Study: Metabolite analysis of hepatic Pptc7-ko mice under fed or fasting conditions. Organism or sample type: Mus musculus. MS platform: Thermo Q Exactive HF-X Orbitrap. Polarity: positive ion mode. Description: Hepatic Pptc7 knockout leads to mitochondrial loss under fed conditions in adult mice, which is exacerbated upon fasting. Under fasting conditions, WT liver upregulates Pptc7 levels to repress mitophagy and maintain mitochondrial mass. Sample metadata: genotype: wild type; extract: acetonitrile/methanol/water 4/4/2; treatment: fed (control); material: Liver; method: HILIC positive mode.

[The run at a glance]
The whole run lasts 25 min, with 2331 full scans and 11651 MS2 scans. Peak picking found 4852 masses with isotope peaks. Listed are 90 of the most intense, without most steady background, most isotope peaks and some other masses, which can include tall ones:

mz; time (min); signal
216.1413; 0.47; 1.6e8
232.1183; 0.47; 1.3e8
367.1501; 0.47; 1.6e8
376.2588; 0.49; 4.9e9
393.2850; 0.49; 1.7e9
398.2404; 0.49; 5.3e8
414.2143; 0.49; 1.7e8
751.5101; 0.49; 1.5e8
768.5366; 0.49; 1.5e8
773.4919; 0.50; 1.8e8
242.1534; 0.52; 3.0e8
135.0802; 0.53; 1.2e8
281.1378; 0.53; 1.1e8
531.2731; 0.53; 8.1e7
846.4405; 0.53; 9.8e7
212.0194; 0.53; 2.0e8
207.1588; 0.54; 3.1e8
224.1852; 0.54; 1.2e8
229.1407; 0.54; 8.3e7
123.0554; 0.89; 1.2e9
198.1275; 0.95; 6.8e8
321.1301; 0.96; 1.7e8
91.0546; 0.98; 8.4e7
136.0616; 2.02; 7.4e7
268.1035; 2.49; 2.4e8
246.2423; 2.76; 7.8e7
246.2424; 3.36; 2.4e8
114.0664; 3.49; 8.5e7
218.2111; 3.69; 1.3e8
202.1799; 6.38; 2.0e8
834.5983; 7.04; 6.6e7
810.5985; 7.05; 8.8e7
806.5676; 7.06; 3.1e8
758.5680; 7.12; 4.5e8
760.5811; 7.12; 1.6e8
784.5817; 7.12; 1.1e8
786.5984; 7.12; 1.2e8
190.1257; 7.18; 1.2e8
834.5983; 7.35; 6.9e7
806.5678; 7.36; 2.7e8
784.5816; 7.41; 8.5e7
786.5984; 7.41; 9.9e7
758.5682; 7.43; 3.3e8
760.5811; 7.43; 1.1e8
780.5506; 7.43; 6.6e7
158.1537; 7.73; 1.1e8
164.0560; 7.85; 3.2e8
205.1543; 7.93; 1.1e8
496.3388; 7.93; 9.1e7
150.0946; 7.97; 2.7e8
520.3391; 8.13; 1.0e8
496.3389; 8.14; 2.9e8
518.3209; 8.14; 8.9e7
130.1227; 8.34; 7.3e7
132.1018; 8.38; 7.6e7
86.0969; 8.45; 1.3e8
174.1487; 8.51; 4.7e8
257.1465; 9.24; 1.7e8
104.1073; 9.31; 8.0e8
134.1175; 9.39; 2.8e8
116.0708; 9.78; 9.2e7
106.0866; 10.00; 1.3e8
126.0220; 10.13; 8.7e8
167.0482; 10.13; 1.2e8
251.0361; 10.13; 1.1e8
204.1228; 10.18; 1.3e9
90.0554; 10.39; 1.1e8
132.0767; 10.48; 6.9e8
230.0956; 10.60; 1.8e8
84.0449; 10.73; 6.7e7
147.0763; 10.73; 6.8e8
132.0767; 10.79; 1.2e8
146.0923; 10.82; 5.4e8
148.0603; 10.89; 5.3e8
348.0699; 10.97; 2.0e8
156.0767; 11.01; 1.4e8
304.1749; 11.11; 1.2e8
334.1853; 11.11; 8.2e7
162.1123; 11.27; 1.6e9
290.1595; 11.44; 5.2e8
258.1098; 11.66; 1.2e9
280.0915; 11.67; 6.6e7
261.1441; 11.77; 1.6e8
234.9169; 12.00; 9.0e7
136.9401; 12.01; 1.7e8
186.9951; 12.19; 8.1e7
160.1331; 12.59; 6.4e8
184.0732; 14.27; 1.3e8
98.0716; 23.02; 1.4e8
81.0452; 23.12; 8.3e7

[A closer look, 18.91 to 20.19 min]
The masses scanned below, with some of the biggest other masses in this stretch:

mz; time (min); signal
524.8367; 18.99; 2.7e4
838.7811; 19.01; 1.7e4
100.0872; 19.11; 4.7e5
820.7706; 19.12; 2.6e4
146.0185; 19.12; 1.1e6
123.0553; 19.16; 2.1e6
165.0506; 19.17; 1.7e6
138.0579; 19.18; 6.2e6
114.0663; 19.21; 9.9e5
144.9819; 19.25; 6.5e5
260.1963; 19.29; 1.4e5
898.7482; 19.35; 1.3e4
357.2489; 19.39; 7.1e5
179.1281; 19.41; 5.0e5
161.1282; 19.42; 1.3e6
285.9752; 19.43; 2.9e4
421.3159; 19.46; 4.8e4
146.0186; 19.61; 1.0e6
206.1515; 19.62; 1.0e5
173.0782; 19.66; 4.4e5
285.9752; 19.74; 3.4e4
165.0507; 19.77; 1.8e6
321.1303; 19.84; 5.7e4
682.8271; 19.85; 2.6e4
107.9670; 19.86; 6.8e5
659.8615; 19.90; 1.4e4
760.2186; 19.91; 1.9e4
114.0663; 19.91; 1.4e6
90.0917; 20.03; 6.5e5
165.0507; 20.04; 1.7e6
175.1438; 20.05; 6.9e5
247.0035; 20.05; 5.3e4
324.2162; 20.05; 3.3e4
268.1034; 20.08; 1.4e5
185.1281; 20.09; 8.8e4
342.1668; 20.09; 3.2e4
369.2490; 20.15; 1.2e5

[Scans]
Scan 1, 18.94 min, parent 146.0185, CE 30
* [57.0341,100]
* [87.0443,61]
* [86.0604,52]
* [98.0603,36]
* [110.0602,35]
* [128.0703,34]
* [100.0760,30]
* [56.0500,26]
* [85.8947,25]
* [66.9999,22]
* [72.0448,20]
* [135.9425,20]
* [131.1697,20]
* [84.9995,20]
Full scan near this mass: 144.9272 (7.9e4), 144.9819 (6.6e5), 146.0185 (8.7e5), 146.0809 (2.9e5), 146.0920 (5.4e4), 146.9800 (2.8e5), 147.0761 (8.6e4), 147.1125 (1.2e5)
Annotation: Not annotated.

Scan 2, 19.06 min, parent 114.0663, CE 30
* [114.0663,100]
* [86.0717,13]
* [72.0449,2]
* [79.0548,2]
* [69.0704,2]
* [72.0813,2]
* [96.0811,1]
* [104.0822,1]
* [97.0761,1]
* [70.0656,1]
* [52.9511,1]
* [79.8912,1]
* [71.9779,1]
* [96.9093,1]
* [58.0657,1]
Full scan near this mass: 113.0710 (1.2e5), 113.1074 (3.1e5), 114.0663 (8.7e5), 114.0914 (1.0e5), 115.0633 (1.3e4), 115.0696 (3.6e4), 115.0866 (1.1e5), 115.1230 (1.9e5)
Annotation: [M+H]+ of C4H7N3O; a weak lead is Creatinine, CN1CC(=O)NC1=N or something close to it. (p = 0.53). Class: Carboxylic acids and derivatives.
Possible structures (probability): Creatinine, CN1CC(=O)NC1=N as [M+H]+ (38%); Creatine, CN(CC(=O)O)C(=N)N as [M+H-H2O]+ (7%); other (55%)
Peak formulas, by exact mass: 58.0657 = C3H8N+ (loss of CN2O); 72.0449 = C3H6NO+ (loss of CH2N2); 86.0717 = C3H8N3+ (loss of CO); 114.0663 = C4H8N3O+ precursor

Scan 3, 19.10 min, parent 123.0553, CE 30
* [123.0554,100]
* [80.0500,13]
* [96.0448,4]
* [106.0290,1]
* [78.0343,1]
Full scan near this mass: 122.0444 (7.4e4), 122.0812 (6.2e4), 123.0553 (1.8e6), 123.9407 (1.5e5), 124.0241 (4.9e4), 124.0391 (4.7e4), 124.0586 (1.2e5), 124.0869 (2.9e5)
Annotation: Tentatively Nicotinamide, NC(=O)c1cccnc1 (C6H6N2O, [M+H]+). (p = 0.64). Class: Pyridines and derivatives.
Possible structures for C6H6N2O [M+H]+ (probability): Nicotinamide, NC(=O)c1cccnc1 (64%); other (36%)
Peak formulas, by exact mass: 80.0500 = C5H6N+ (loss of HNCO); 96.0448 = C5H6NO+ (loss of HCN); 106.0290 = C6H4NO+ (loss of NH3); 123.0554 = C6H7N2O+ precursor

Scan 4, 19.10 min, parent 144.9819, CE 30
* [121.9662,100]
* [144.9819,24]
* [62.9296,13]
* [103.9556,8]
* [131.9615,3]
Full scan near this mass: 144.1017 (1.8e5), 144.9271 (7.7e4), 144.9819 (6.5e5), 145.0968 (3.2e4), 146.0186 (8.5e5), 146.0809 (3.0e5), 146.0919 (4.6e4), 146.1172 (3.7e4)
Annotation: Likely inorganic or metal-containing ion. (p = 0.80)

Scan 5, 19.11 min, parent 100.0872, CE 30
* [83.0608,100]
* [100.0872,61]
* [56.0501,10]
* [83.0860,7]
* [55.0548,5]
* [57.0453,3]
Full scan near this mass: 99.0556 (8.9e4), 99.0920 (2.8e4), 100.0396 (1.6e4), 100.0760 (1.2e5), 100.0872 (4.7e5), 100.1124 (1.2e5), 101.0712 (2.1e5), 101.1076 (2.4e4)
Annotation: Ion C4H10N3+, likely [M+H]+ of C4H9N3; structure open. (p = 0.80).
Peak formulas, by exact mass: 56.0501 = C3H6N+ (loss of CH4N2); 83.0608 = C4H7N2+ (loss of NH3); 100.0872 = C4H10N3+ precursor

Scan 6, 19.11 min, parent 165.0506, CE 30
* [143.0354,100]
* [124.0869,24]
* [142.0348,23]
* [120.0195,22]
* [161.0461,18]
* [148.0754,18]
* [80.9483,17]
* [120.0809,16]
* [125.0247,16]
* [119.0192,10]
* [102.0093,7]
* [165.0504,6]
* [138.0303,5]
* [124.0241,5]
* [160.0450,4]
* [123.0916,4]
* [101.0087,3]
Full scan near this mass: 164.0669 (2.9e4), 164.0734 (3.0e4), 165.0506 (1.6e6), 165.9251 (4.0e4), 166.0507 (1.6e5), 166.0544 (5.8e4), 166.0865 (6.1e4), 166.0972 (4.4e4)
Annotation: Probably not a sample metabolite as such: magnesium adduct ion, MgC6H9N2O2+. This scan alone may not settle the call. (p = 0.92)

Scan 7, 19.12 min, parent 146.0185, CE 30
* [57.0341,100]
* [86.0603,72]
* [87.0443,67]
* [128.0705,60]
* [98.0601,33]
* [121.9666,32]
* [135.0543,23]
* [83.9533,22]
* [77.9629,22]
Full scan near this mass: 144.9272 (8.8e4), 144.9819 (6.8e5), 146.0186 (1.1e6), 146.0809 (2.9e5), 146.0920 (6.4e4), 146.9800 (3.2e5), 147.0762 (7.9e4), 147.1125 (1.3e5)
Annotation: Unassigned.

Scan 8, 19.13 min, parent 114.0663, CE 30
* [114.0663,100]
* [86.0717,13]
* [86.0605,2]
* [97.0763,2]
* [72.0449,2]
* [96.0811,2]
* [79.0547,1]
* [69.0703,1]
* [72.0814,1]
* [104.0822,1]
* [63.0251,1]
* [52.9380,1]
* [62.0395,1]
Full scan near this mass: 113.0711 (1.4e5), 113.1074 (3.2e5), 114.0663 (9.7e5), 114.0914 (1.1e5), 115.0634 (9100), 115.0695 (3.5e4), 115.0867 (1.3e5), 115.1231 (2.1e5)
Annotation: [M+H]+ of C4H7N3O; a weak lead is Creatinine, CN1CC(=O)NC1=N or something close to it. (p = 0.53). Class: Carboxylic acids and derivatives.
Possible structures (probability): Creatinine, CN1CC(=O)NC1=N as [M+H]+ (38%); Creatine, CN(CC(=O)O)C(=N)N as [M+H-H2O]+ (7%); other (55%)
Peak formulas, by exact mass: 72.0449 = C3H6NO+ (loss of CH2N2); 86.0717 = C3H8N3+ (loss of CO); 114.0663 = C4H8N3O+ precursor

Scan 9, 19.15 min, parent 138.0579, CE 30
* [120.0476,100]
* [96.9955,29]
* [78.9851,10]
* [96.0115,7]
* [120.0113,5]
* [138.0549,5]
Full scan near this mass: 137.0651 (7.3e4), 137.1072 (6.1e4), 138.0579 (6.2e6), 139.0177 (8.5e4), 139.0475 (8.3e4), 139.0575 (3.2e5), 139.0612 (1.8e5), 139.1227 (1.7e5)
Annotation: Mass differences fit H2O to 120.0476, C3H9N to 78.9851. Candidate ion formulas, none certain: C4H12NO2S+, score 0.80. Top candidate: [M+H]+ of C4H11NO2S. Under C4H12NO2S+: peaks explained: 120.0476 C4H10NOS+, 96.0115 CH6NO2S+, 78.9851 CH3O2S+.

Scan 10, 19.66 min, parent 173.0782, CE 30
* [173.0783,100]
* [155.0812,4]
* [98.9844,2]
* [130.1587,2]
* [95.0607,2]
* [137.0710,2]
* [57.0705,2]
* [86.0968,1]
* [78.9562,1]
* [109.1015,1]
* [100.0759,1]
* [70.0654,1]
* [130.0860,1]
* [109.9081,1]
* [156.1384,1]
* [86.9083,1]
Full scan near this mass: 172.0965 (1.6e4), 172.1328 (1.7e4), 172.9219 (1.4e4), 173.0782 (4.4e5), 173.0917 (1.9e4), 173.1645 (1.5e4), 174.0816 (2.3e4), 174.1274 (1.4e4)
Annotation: Fragments with one fitting formula: 100.0759 C5H10NO+, 95.0607 C5H7N2+, 70.0654 C4H8N+. Often a marker: 70.0654 (proline immonium); isomers are possible.

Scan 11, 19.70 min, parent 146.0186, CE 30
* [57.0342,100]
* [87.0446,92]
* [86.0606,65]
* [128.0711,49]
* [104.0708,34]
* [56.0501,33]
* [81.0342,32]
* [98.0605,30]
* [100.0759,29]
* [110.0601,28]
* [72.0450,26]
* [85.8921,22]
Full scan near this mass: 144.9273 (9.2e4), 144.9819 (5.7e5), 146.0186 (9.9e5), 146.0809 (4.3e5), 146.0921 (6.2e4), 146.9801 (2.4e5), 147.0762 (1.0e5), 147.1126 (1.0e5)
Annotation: Unassigned.

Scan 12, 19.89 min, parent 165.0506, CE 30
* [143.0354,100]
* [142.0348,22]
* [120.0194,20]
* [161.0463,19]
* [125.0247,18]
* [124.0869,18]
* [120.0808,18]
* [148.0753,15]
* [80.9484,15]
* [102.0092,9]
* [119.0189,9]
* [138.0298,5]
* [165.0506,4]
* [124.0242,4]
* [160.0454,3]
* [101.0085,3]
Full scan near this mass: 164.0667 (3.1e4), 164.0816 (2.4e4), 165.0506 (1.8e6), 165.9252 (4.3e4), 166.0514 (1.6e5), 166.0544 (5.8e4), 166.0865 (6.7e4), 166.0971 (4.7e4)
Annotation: Probably not a sample metabolite as such: magnesium adduct ion, MgC6H9N2O2+. This scan alone may not settle the call. (p = 0.92)

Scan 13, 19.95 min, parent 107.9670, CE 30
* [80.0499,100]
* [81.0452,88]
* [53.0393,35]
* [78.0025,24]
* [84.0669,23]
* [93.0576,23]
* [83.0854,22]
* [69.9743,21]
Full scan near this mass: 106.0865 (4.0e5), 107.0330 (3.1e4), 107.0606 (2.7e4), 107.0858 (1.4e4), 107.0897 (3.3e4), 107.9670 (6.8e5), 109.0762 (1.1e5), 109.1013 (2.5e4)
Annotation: Unassigned.

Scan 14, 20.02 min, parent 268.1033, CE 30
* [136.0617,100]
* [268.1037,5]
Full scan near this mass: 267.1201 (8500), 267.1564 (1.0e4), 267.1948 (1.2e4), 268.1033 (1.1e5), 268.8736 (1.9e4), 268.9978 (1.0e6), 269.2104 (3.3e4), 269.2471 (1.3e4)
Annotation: Best ion formula, uncertain: C10H14N5O4+. (p = 0.80).
Possible structures for C10H13N5O4 [M+H]+ (probability): 2-(hydroxymethyl)-5-(2-imino-1H-purin-9-yl)oxolane-3,4-diol, N=c1nc2c(c[nH]1)ncn2C1OC(CO)C(O)C1O (11%); Adenosine, Nc1ncnc2c1ncn2C1OC(CO)C(O)C1O (5%); 2-(6-aminopurin-9-yl)oxane-3,4,5-triol, Nc1ncnc2c1ncn2C1OCC(O)C(O)C1O (3%); 2-(6-aminopurin-9-yl)-5-methoxyoxolane-3,4-diol, COC1OC(n2cnc3c(N)ncnc32)C(O)C1O (3%); other (78%)
Peak formulas, by exact mass: 136.0617 = C5H6N5+; 268.1037 = C10H14N5O4+ precursor

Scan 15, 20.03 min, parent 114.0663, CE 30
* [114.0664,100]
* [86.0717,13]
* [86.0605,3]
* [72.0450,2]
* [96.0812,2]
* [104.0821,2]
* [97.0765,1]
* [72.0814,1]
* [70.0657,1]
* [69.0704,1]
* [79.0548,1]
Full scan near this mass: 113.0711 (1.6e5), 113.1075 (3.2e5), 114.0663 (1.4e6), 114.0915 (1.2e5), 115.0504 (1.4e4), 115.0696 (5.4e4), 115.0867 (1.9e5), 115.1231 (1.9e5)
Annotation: [M+H]+ of C4H7N3O; a weak lead is Creatinine, CN1CC(=O)NC1=N or something close to it. (p = 0.54). Class: Carboxylic acids and derivatives.
Possible structures (probability): Creatinine, CN1CC(=O)NC1=N as [M+H]+ (38%); Creatine, CN(CC(=O)O)C(=N)N as [M+H-H2O]+ (7%); other (55%)
Peak formulas, by exact mass: 72.0450 = C3H6NO+ (loss of CH2N2); 86.0717 = C3H8N3+ (loss of CO); 114.0664 = C4H8N3O+ precursor

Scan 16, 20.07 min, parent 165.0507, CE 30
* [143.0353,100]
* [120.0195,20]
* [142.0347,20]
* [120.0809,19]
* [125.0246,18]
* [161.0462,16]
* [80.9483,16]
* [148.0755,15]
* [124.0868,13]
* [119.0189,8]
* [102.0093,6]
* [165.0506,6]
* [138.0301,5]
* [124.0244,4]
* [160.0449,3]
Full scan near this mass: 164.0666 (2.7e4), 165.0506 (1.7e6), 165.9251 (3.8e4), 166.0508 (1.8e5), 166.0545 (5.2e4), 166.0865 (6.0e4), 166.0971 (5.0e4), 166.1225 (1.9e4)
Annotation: Probably not a sample metabolite as such: magnesium adduct ion, MgC6H9N2O2+. This scan alone may not settle the call. (p = 0.92)

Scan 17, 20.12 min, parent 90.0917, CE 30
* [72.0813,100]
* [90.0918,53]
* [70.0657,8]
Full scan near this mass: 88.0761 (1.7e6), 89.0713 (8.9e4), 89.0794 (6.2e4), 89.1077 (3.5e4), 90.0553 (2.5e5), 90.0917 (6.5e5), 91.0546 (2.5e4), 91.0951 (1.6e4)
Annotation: Ion C4H12NO+, likely [M+H]+ of C4H11NO; structure open. (p = 0.82).
Possible structures for C4H11NO [M+H]+ (probability): Dimethylethanolamine, CN(C)CCO (48%); 2-(ethylamino)ethanol, CCNCCO (4%); other (48%)
Peak formulas, by exact mass: 72.0813 = C4H10N+ (loss of H2O); 90.0918 = C4H12NO+ precursor

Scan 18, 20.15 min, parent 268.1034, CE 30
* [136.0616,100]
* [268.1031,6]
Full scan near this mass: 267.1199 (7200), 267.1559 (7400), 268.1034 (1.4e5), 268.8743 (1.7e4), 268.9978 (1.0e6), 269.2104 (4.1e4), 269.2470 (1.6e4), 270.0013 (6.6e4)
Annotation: Best ion formula, uncertain: C10H14N5O4+. (p = 0.90).
Possible structures for C10H13N5O4 [M+H]+ (probability): 2-(hydroxymethyl)-5-(2-imino-1H-purin-9-yl)oxolane-3,4-diol, N=c1nc2c(c[nH]1)ncn2C1OC(CO)C(O)C1O (8%); Adenosine, Nc1ncnc2c1ncn2C1OC(CO)C(O)C1O (6%); 2-(6-aminopurin-9-yl)-5-methoxyoxolane-3,4-diol, COC1OC(n2cnc3c(N)ncnc32)C(O)C1O (4%); other (82%)
Peak formulas, by exact mass: 136.0616 = C5H6N5+; 268.1031 = C10H14N5O4+ precursor

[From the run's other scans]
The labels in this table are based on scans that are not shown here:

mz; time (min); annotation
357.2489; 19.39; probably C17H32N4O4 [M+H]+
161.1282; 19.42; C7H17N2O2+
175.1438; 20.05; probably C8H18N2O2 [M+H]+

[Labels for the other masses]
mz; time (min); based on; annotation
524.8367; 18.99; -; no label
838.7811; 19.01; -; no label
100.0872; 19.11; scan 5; probably C4H9N3 [M+H]+
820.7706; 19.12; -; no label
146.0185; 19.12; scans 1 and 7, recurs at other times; no label (perhaps background, or a peak's tail)
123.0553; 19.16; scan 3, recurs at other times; tentatively Nicotinamide, C6H6N2O [M+H]+ (perhaps background, or a peak's tail)
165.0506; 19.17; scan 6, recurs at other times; probably a magnesium adduct ion (perhaps background, or a peak's tail)
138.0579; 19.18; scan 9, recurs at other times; no label (perhaps background, or a peak's tail)
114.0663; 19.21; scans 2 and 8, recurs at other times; tentatively Creatinine or an isomer, C4H7N3O [M+H]+ (perhaps background, or a peak's tail)
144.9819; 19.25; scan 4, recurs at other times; probably an inorganic or metal-containing ion (perhaps background, or a peak's tail)
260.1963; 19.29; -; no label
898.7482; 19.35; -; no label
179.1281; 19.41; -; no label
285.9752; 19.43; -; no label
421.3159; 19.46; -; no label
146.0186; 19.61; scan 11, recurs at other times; no label (perhaps background, or a peak's tail)
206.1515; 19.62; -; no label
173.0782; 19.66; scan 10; no label
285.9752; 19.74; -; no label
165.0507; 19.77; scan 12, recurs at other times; probably a magnesium adduct ion (perhaps background, or a peak's tail)
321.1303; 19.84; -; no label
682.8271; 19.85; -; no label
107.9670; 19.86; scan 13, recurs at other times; no label (perhaps background, or a peak's tail)
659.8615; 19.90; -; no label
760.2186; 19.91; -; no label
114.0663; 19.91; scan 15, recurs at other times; tentatively Creatinine or an isomer, C4H7N3O [M+H]+ (perhaps background, or a peak's tail)
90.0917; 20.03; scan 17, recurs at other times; probably C4H11NO [M+H]+ (perhaps background, or a peak's tail)
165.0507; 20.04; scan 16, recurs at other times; probably a magnesium adduct ion (perhaps background, or a peak's tail)
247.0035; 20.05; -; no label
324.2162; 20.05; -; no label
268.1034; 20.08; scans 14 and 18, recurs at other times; tentatively C10H14N5O4+ (perhaps background, or a peak's tail)
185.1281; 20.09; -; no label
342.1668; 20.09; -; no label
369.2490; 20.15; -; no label